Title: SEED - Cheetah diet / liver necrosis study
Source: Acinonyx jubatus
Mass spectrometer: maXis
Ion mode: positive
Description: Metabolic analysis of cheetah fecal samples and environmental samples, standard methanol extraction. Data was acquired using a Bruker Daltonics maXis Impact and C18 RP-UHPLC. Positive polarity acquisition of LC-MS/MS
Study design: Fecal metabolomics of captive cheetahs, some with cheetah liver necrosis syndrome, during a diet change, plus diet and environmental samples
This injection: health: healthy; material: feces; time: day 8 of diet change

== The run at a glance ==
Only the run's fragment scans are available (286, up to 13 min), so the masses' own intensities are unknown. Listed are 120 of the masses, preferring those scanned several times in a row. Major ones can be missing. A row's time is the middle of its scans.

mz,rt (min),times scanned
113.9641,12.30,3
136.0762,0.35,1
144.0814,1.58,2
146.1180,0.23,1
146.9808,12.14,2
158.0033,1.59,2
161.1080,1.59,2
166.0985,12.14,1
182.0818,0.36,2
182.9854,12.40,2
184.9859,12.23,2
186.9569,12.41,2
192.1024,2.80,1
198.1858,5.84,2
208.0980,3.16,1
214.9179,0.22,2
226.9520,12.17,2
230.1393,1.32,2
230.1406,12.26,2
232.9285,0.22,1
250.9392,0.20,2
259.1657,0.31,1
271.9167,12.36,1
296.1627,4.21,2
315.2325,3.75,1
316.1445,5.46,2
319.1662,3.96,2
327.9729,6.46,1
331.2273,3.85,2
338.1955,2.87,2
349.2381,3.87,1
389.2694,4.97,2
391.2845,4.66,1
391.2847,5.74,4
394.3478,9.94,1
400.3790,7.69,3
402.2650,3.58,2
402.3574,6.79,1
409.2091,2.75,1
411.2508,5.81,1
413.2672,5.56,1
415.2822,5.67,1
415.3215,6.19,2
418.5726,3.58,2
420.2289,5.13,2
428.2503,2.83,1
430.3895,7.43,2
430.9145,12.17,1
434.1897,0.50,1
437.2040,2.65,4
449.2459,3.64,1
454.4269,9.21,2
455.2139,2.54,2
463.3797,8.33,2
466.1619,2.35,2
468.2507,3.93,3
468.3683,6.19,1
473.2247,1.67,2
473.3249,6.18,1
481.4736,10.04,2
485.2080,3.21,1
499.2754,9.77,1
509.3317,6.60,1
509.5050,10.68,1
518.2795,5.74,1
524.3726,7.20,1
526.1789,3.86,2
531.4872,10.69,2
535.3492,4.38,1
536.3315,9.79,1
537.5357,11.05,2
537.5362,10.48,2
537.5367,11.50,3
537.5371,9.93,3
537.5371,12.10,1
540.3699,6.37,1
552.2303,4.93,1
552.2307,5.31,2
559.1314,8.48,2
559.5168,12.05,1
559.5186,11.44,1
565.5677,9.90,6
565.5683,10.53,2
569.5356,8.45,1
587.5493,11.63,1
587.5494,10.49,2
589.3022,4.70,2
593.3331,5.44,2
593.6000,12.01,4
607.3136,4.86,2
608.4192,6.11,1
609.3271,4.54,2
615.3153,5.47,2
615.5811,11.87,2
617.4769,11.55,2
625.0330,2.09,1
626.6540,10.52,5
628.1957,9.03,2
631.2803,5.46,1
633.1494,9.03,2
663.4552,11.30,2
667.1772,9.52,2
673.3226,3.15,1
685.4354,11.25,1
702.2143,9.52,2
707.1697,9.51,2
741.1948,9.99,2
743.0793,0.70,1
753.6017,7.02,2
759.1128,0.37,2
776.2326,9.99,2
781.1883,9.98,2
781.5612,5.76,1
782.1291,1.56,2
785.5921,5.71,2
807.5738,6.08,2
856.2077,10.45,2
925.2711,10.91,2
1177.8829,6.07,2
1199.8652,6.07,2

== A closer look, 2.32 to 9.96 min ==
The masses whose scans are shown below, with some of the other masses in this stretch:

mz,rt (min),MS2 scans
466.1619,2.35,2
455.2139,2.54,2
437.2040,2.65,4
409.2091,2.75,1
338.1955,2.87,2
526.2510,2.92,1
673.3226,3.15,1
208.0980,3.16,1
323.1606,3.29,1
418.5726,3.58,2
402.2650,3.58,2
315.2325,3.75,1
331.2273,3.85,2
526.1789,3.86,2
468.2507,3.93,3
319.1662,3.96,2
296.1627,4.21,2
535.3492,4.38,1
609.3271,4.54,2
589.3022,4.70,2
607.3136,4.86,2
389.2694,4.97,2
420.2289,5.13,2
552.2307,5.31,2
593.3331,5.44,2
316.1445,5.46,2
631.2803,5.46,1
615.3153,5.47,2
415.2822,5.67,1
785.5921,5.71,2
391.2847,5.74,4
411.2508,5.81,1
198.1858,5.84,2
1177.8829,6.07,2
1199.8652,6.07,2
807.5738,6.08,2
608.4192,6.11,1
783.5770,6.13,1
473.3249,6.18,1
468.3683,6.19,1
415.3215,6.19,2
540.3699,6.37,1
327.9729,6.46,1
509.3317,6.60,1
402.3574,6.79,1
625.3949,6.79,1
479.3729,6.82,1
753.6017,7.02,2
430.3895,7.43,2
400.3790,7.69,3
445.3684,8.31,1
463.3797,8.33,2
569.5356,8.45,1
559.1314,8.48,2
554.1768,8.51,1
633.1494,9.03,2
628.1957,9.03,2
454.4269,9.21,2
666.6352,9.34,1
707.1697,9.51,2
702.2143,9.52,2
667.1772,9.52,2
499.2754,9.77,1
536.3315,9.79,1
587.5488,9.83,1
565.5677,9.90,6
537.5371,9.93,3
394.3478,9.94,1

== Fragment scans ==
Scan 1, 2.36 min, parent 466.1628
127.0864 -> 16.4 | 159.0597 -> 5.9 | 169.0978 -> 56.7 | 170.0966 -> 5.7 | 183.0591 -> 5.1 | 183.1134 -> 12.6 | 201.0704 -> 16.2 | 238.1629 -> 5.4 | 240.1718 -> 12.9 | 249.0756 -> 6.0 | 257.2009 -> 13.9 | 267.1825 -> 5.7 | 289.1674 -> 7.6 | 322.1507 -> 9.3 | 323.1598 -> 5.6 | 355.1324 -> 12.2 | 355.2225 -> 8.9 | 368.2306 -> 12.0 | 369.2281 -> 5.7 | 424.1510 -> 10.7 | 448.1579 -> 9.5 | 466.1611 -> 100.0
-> Fragments with one fitting formula: 170.0966 C12H12N+, 169.0978 C8H13N2O2+. No confident formula. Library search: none.

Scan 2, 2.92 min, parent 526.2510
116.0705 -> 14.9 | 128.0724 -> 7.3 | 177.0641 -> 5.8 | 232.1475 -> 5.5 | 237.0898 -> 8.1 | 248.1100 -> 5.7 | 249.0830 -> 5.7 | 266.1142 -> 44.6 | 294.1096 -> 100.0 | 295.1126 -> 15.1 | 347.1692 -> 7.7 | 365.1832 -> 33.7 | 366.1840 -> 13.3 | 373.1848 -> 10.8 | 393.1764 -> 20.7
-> Ion formula probably C22H40NO13+. Another ion of the same compound would help confirm this.

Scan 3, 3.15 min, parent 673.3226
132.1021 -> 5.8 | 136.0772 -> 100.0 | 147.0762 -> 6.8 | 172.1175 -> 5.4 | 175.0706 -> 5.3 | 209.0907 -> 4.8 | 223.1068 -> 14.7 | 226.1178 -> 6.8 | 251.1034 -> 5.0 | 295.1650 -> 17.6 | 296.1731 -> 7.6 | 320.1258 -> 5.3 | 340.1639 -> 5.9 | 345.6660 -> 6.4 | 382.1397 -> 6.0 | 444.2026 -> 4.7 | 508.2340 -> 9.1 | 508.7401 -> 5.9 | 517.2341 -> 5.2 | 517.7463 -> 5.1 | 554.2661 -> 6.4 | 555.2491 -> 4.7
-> Fragments with one fitting formula: 147.0762 C5H11N2O3+, 132.1021 C6H14NO2+. No confident formula. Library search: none.

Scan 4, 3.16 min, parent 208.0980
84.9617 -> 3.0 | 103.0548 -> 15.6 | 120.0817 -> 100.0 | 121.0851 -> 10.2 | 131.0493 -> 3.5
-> [M+H]+ of C11H13NO3, probably N-acetylphenylalanine, CC(=O)NC(Cc1ccccc1)C(=O)O.
Ranked candidates for C11H13NO3 [M+H]+: N-acetylphenylalanine, CC(=O)NC(Cc1ccccc1)C(=O)O: 90%; none of these: 10%
Peak assignments: 103.0548 C8H7+; 120.0817 C8H10N+ phenylalanine immonium

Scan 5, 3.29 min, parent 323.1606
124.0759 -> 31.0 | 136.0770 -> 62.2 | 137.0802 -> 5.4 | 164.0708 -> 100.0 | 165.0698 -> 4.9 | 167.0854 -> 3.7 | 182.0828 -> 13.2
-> Ion formula probably C16H23N2O5+.
Peak assignments: 124.0759 C7H10NO+; 136.0770 C8H10NO+; 164.0708 C9H10NO2+; 165.0698 C13H9+

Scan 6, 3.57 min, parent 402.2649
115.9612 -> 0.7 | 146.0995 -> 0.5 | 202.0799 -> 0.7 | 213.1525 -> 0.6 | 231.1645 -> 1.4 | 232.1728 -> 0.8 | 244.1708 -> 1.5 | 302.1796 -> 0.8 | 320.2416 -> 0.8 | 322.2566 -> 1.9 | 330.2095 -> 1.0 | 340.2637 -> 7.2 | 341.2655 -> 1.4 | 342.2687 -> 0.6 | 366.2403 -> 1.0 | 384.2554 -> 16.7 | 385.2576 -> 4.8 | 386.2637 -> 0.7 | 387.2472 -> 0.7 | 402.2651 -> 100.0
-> Ion formula probably C24H36NO4+. This scan alone may not settle the call.
Ranked candidates for C24H35NO4 [M+H]+: Aspochalasin M, CC1=CC2C=C(C)C(C)C3C(CC(C)C)NC(=O)C23C(=O)CCC(O)C(=O)CC1: 9%; Aspergillin PZ, CC1=CC2C3C(CC(=O)C24C(=O)NC(CC(C)C)C4C1C)C1OC3(C)CCC1O: 6%; Aspochalasin D, CC1=CC2C=C(C)C(C)C3C(CC(C)C)N=C(O)C23C(=O)C=CC(O)C(O)CC1: 4%; none of these: 81%
Peak assignments: 244.1708 C16H22NO+; 340.2637 C23H34NO+ (loss of CH2O3); 384.2554 C24H34NO3+ (loss of H2O); 402.2651 C24H36NO4+ precursor

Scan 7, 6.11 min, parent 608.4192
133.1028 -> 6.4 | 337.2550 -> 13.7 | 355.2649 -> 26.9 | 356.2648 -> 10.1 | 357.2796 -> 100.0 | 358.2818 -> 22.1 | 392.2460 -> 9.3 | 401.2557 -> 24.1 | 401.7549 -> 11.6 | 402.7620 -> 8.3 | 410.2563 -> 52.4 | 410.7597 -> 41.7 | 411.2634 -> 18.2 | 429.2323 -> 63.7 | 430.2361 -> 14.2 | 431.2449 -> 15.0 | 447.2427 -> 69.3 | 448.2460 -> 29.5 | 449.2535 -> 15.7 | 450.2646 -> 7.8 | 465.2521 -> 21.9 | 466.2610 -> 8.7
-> No confident formula. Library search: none.

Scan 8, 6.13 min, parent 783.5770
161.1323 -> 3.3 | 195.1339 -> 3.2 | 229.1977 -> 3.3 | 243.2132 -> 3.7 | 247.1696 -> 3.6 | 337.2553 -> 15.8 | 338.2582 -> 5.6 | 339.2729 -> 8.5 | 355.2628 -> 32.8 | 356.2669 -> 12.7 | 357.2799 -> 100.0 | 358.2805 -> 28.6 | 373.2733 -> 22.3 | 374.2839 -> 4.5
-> [M+H]+ of C48H78O8; a weak lead is CC(CCC(=O)O)C1CCC2C3C(O)CC4CC(OC(=O)CCC(C)C5CCC6C7C(O)CC8CC(O)CCC8(C)C7CC(O)C56C)CCC4(C)C3CCC12C or something close to it.
Ranked candidates for C48H78O8 [M+H]+: CC(CCC(=O)O)C1CCC2C3C(O)CC4CC(OC(=O)CCC(C)C5CCC6C7C(O)CC8CC(O)CCC8(C)C7CC(O)C56C)CCC4(C)C3CCC12C: 38%; CC(CCC(=O)OC1CCC2(C)C(C1)CC(O)C1C2CC(O)C2(C)C(C(C)CCC(=O)O)CCC12)C1CCC2C3CCC4CC(O)CCC4(C)C3CC(O)C12C: 10%; CC(CCC(=O)OC1CCC2(C)C(C1)CC(O)C1C2CC(O)C2(C)C(C(C)CCC(=O)O)CCC12)C1CCC2C3C(O)CC4CC(O)CCC4(C)C3CCC12C: 7%; none of these: 45%
Peak assignments: 355.2628 C24H35O2+; 357.2799 C24H37O2+; 373.2733 C24H37O3+

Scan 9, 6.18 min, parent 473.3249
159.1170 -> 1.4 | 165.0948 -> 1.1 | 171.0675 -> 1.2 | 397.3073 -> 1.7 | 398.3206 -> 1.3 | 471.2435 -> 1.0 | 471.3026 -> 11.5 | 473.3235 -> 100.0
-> Ion formula probably C27H46NaO5+. This scan alone may not settle the call.

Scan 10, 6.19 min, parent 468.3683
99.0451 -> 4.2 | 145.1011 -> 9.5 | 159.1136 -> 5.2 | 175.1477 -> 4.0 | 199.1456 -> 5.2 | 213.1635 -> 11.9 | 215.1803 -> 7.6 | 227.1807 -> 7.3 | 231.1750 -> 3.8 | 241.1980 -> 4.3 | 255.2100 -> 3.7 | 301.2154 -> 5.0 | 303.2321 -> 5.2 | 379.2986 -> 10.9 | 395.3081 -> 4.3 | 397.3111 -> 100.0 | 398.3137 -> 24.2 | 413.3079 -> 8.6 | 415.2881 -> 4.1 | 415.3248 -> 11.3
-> Likely trihydroxycholestanoic acid, CC(CCCC(C)C1CCC2C3C(O)CC4CC(O)CCC4(C)C3CC(O)C12C)C(=O)O or a close isomer (C27H46O5, [M+NH4]+). Class: Steroids and steroid derivatives. This scan alone may not settle the call.
Ranked candidates for C27H46O5 [M+NH4]+: trihydroxycholestanoic acid, CC(CCCC(C)C1CCC2C3C(O)CC4CC(O)CCC4(C)C3CC(O)C12C)C(=O)O: 10%; CCCC1C(O)C2C(CC(O)C3(C)C(C(C)CCC(=O)O)CCC23)C2(C)CCC(O)CC12: 6%; 1beta,3alpha,7alpha-trihydroxy-5beta-cholestan-26-oic acid, CC(CCCC(C)C1CCC2C3C(O)CC4CC(O)CC(O)C4(C)C3CCC12C)C(=O)O: 5%; CC(CCCC(C)C1CC(O)C2C3C(O)CC4CC(O)CCC4(C)C3CCC12C)C(=O)O: 4%; none of these: 75%
Peak assignments: 99.0451 C5H7O2+; 145.1011 C11H13+; 213.1635 C16H21+; 215.1803 C16H23+; 227.1807 C17H23+; 397.3111 C27H41O2+

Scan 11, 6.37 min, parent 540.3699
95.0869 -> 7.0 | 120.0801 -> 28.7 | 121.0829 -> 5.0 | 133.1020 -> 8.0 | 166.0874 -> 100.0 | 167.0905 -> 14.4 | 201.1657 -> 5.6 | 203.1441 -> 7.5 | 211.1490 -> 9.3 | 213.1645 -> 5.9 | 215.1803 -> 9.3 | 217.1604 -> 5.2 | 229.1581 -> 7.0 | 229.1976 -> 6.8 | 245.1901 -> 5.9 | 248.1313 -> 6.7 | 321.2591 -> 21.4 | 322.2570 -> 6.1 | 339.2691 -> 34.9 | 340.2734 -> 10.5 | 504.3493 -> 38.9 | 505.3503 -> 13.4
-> [M+H]+ of C33H49NO5, probably Phe-DCA, CC(CCC(=O)NC(Cc1ccccc1)C(=O)O)C1CCC2C3CCC4CC(O)CCC4(C)C3CC(O)C12C.
Ranked candidates for C33H49NO5 [M+H]+: Phe-DCA, CC(CCC(=O)NC(Cc1ccccc1)C(=O)O)C1CCC2C3CCC4CC(O)CCC4(C)C3CC(O)C12C: 72%; Phenylalanine conjugated chenodeoxycholic acid, CC(CCC(=O)NC(Cc1ccccc1)C(=O)O)C1CCC2C3C(O)CC4CC(O)CCC4(C)C3CCC12C: 4%; none of these: 24%
Peak assignments: 120.0801 C8H10N+ phenylalanine immonium; 133.1020 C10H13+; 166.0874 C9H12NO2+ from *NC(Cc1ccccc1)C(=O)O; 203.1441 C14H19O+; 211.1490 C16H19+; 213.1645 C16H21+; 215.1803 C16H23+; 245.1901 C17H25O+; 321.2591 C24H33+; 339.2691 C24H35O+; 504.3493 C33H46NO3+ (loss of 2 H2O)

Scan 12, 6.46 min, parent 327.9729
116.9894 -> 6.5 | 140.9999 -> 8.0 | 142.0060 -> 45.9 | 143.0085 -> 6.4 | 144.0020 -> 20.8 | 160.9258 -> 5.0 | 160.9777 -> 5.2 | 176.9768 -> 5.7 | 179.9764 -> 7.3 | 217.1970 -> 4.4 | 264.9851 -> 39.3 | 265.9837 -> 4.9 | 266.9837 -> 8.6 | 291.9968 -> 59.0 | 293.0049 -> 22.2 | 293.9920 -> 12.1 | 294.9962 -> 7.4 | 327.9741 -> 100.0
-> Mass differences fit HCl to 291.9968. No confident formula. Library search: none.

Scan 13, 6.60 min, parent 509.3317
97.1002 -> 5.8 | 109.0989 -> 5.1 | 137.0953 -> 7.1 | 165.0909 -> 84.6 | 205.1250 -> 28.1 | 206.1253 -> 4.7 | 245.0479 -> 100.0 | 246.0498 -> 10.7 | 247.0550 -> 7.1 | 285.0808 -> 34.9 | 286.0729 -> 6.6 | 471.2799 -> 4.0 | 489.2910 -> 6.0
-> C29H49O5S+; most likely C29H48O5S as [M+H]+. No structure assigned.
Ranked candidates for C29H48O5S [M+H]+: Cc1c(C)c2c(c(C)c1OS(=O)(=O)O)CCC(C)(C=CCC(C)CCCC(C)CCCC(C)C)O2 (in silico): 10%; none of these: 90%
Peak assignments: 165.0909 C10H13O2+; 245.0479 C10H13O5S+; 285.0808 C13H17O5S+

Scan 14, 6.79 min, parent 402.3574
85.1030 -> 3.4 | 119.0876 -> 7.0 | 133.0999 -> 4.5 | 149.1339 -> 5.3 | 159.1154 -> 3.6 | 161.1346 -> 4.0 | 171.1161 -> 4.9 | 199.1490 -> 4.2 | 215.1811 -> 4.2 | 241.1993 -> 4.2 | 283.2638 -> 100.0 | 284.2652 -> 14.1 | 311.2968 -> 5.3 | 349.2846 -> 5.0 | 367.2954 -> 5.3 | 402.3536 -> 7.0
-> Composition C23H48NO4+; not identified further. This scan alone may not settle the call.
Peak assignments: 149.1339 C11H17+; 199.1490 C15H19+; 283.2638 C18H35O2+

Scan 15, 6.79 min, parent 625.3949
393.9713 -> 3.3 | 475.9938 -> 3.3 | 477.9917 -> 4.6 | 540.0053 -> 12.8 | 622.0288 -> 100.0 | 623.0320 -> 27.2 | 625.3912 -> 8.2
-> Ion formula probably C34H57O10+. This spectrum alone may not be enough to confirm it. Some main peaks are unassigned, so the spectrum may be mixed.

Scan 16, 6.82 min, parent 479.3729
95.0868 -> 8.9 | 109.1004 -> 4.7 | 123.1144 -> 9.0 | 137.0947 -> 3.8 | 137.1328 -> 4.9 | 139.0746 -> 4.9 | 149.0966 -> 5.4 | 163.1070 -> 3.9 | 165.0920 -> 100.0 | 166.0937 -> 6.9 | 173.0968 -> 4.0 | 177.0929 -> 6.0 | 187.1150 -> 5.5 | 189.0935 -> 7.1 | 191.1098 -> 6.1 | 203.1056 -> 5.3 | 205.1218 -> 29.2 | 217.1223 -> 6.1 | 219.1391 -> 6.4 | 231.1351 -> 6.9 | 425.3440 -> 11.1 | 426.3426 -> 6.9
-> C29H51O5+; most likely C29H50O5 as [M+H]+. No structure assigned. Class: Prenol lipids. This scan alone may not settle the call.
Ranked candidates for C29H50O5 [M+H]+: Cc1c(C)c2c(c(C)c1O)CCC(C)(CCCC(C)CCCC(C)(O)CCC(O)C(C)(C)O)O2: 41%; Cc1c(C)c2c(c(C)c1O)CCC(C)(CCCC(CO)CCCC(CO)CCCC(C)CO)O2: 8%; CCC(O)C(O)CCC(C)(O)CCCC(C)CCCC1(C)CCc2c(C)c(O)c(C)c(C)c2O1: 6%; none of these: 45%
Peak assignments: 137.1328 C10H17+; 149.0966 C10H13O+; 165.0920 C10H13O2+; 217.1223 C14H17O2+; 219.1391 C14H19O2+; 425.3440 C29H45O2+ (loss of 3 H2O)

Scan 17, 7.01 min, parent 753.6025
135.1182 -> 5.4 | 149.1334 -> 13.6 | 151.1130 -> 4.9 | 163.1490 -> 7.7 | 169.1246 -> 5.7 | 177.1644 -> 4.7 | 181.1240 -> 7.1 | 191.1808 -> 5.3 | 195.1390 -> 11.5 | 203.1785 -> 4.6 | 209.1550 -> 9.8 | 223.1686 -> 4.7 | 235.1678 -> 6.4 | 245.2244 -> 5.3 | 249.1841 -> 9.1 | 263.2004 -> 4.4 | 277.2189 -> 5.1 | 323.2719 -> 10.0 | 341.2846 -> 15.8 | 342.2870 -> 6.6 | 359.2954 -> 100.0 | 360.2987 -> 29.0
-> Composition C48H81O6+; not identified further. This scan alone may not settle the call.
Peak assignments: 135.1182 C10H15+; 149.1334 C11H17+; 151.1130 C10H15O+; 163.1490 C12H19+; 177.1644 C13H21+; 191.1808 C14H23+; 195.1390 C12H19O2+; 209.1550 C13H21O2+; 263.2004 C17H27O2+; 341.2846 C24H37O+; 359.2954 C24H39O2+

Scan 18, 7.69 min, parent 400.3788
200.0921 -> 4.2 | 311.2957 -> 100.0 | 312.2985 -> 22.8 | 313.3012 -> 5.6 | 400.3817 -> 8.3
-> [M]+ of C24H50NO3; a weak lead is 2-hydroxyethyl-dimethyl-(2-octadecanoyloxyethyl)azanium, CCCCCCCCCCCCCCCCCC(=O)OCC[N+](C)(C)CCO or something close to it.
Peak assignments: 311.2957 C20H39O2+ (loss of C4H11NO); 400.3817 C24H50NO3+ precursor

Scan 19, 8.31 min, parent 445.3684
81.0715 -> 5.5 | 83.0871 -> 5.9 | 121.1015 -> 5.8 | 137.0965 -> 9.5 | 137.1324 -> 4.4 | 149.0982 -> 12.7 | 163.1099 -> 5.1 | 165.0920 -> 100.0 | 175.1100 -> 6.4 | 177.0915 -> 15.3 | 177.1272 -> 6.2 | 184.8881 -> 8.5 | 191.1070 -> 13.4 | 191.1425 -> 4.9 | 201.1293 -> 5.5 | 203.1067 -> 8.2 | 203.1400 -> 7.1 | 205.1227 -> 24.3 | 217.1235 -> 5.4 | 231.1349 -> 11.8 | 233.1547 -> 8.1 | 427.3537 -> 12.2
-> C29H49O3+; most likely C29H48O3 as [M+H]+. No structure assigned.
Ranked candidates for C29H48O3 [M+H]+: Cc1c(C)c2c(c(C)c1O)CC(=O)C(C)(CCCC(C)CCCC(C)CCCC(C)C)O2: 9%; Cc1c(C)c2c(c(C)c1O)CCC(C)(CCCC(C)CCCC(C)CCCC1(C)CO1)O2 (in silico): 7%; Cc1c(C)c2c(c(C)c1O)CCC(C)(CCCC(C)CCCC(C)CCC1OC1(C)C)O2 (in silico): 3%; none of these: 81%
Peak assignments: 121.1015 C9H13+; 137.0965 C9H13O+; 137.1324 C10H17+; 165.0920 C10H13O2+; 177.0915 C11H13O2+; 177.1272 C12H17O+; 191.1070 C12H15O2+; 203.1067 C13H15O2+; 205.1227 C13H17O2+; 217.1235 C14H17O2+; 233.1547 C15H21O2+

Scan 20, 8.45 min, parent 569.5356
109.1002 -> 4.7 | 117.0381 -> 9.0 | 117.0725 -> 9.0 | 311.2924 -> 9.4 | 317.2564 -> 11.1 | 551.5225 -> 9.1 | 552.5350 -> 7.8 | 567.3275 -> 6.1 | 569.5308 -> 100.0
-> Reads as inorganic or metal-containing ion. This scan alone may not settle the call.

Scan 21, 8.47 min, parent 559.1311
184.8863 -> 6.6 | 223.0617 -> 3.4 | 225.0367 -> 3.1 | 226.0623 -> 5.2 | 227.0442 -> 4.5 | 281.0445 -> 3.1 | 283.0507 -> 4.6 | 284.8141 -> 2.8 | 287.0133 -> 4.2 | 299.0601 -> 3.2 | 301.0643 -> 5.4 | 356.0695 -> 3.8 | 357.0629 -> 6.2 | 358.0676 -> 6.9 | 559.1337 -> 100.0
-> Reads as siloxane background ion. This scan alone may not settle the call.

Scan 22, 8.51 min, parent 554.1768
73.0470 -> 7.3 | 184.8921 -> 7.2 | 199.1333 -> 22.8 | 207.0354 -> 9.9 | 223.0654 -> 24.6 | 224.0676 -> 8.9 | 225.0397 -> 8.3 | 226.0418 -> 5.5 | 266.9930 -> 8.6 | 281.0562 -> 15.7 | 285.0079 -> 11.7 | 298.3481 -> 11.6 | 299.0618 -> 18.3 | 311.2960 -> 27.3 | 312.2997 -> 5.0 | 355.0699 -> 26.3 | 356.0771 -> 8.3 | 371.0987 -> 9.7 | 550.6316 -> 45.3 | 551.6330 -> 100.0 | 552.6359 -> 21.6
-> Reads as siloxane background ion.

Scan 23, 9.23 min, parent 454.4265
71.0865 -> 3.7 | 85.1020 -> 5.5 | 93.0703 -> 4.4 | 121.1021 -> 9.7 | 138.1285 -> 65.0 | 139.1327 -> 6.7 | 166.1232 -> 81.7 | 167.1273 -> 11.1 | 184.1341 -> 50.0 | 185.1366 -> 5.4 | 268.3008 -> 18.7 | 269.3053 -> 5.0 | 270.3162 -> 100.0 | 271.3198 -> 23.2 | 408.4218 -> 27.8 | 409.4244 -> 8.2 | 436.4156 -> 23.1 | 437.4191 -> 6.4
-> [M+H]+ of C28H55NO3; a weak lead is 10-(octadecylamino)-10-oxodecanoic acid, CCCCCCCCCCCCCCCCCCNC(=O)CCCCCCCCC(=O)O or something close to it. Class: Fatty Acyls.
Peak assignments: 85.1020 C6H13+; 93.0703 C7H9+; 121.1021 C9H13+; 138.1285 C9H16N+; 166.1232 C10H16NO+; 184.1341 C10H18NO2+; 268.3008 C18H38N+; 270.3162 C18H40N+; 408.4218 C27H54NO+ (loss of CH2O2); 436.4156 C28H54NO2+ (loss of H2O)

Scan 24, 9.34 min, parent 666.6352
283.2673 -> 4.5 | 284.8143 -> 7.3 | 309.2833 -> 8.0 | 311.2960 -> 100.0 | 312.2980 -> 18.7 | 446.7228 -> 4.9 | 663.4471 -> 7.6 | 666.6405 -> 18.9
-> Reads as siloxane background ion. This scan alone may not settle the call.

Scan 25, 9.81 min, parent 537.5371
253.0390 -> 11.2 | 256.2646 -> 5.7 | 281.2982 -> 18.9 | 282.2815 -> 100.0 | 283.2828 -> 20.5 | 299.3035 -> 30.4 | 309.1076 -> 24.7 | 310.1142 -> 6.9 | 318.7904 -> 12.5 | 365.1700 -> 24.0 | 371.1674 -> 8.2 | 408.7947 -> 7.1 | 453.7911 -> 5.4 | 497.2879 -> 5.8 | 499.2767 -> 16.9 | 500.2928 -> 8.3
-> Composition C34H69N2O2+; not identified further. This scan alone may not settle the call.

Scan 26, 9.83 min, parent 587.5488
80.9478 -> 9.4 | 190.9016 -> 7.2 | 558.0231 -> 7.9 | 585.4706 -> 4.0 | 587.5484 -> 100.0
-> Composition C36H72N2NaO2+; not identified further. Another ion of the same compound would help confirm this.

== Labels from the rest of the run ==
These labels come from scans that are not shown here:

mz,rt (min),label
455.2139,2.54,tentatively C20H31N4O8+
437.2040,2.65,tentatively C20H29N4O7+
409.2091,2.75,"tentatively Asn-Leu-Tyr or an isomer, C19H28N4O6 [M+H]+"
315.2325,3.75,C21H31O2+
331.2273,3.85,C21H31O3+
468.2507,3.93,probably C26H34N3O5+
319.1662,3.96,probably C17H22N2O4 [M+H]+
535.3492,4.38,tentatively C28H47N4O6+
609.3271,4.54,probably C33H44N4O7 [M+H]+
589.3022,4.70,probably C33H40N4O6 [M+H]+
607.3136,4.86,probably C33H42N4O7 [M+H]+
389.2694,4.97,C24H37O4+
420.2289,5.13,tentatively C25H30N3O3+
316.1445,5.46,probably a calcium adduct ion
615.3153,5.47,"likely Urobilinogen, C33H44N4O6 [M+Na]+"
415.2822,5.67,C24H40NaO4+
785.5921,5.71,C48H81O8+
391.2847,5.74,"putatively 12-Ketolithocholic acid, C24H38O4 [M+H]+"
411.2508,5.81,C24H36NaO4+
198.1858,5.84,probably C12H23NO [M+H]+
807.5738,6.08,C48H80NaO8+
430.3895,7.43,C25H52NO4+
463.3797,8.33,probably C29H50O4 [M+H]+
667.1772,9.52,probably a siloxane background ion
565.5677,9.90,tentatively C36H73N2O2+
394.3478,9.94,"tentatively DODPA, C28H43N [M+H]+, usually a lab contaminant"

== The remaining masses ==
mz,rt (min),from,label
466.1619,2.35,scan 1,unknown
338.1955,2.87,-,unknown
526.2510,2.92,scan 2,tentatively C22H40NO13+
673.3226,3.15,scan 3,unknown
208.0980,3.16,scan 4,"likely N-acetylphenylalanine, C11H13NO3 [M+H]+"
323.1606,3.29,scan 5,tentatively C16H23N2O5+
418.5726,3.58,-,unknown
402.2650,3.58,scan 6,tentatively C24H36NO4+
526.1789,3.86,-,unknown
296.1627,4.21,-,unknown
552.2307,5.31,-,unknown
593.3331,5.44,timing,probably [M+H]+ of the molecule that gives 615.3153 (likely Urobilinogen)
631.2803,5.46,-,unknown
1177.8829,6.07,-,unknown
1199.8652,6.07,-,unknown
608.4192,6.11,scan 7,unknown
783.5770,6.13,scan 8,"tentatively CC(CCC(=O)O)C1CCC2C3C(O)CC4CC(OC(=O)CCC(C)C5CCC6C7C(O)CC8CC(O)CCC8(C)C7CC(O)C56C)CCC4(C)C3CCC12C or an isomer, C48H78O8 [M+H]+"
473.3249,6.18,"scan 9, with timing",probably [M+Na]+ of the molecule that gives 468.3683 (likely trihydroxycholestanoic acid or an isomer)
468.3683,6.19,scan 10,"likely trihydroxycholestanoic acid or an isomer, C27H46O5 [M+NH4]+"
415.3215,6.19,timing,probably [M+H-2H2O]+ of the molecule that gives 468.3683 (likely trihydroxycholestanoic acid or an isomer)
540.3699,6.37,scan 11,"likely Phe-DCA, C33H49NO5 [M+H]+"
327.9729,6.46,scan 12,unknown
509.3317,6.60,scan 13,probably C29H48O5S [M+H]+
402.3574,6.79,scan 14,probably C23H48NO4+
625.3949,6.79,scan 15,tentatively C34H57O10+ (the spectrum may be mixed)
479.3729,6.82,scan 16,probably C29H50O5 [M+H]+
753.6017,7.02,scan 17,probably C48H81O6+
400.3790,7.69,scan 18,"tentatively 2-hydroxyethyl-dimethyl-(2-octadecanoyloxyethyl)azanium or an isomer, C24H50NO3 [M]+, usually a lab contaminant"
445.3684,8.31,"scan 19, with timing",probably [M+H-H2O]+ of the molecule that gives 463.3797 (C29H50O4)
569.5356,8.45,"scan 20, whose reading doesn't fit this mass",unknown
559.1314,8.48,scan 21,probably a siloxane background ion
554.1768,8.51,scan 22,probably a siloxane background ion
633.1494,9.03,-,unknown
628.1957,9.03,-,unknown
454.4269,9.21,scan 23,"tentatively 10-(octadecylamino)-10-oxodecanoic acid or an isomer, C28H55NO3 [M+H]+, usually a lab contaminant"
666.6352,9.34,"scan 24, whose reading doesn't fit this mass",unknown
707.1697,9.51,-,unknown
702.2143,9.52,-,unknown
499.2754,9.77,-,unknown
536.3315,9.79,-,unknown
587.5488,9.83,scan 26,probably C36H72N2NaO2+
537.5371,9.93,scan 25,probably C34H69N2O2+

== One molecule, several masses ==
- At 5.47 min, 2 masses probably come from one molecule, likely Urobilinogen (C33H44N4O6): 615.3153 [M+Na]+ and 593.3331 [M+H]+.
- At 6.19 min, 3 masses probably come from one molecule, likely trihydroxycholestanoic acid or an isomer (C27H46O5): 468.3683 [M+NH4]+, 473.3249 [M+Na]+ and 415.3215 [M+H-2H2O]+.
- At 8.33 min, 2 masses probably come from one molecule, C29H50O4: 463.3797 [M+H]+ and 445.3684 [M+H-H2O]+.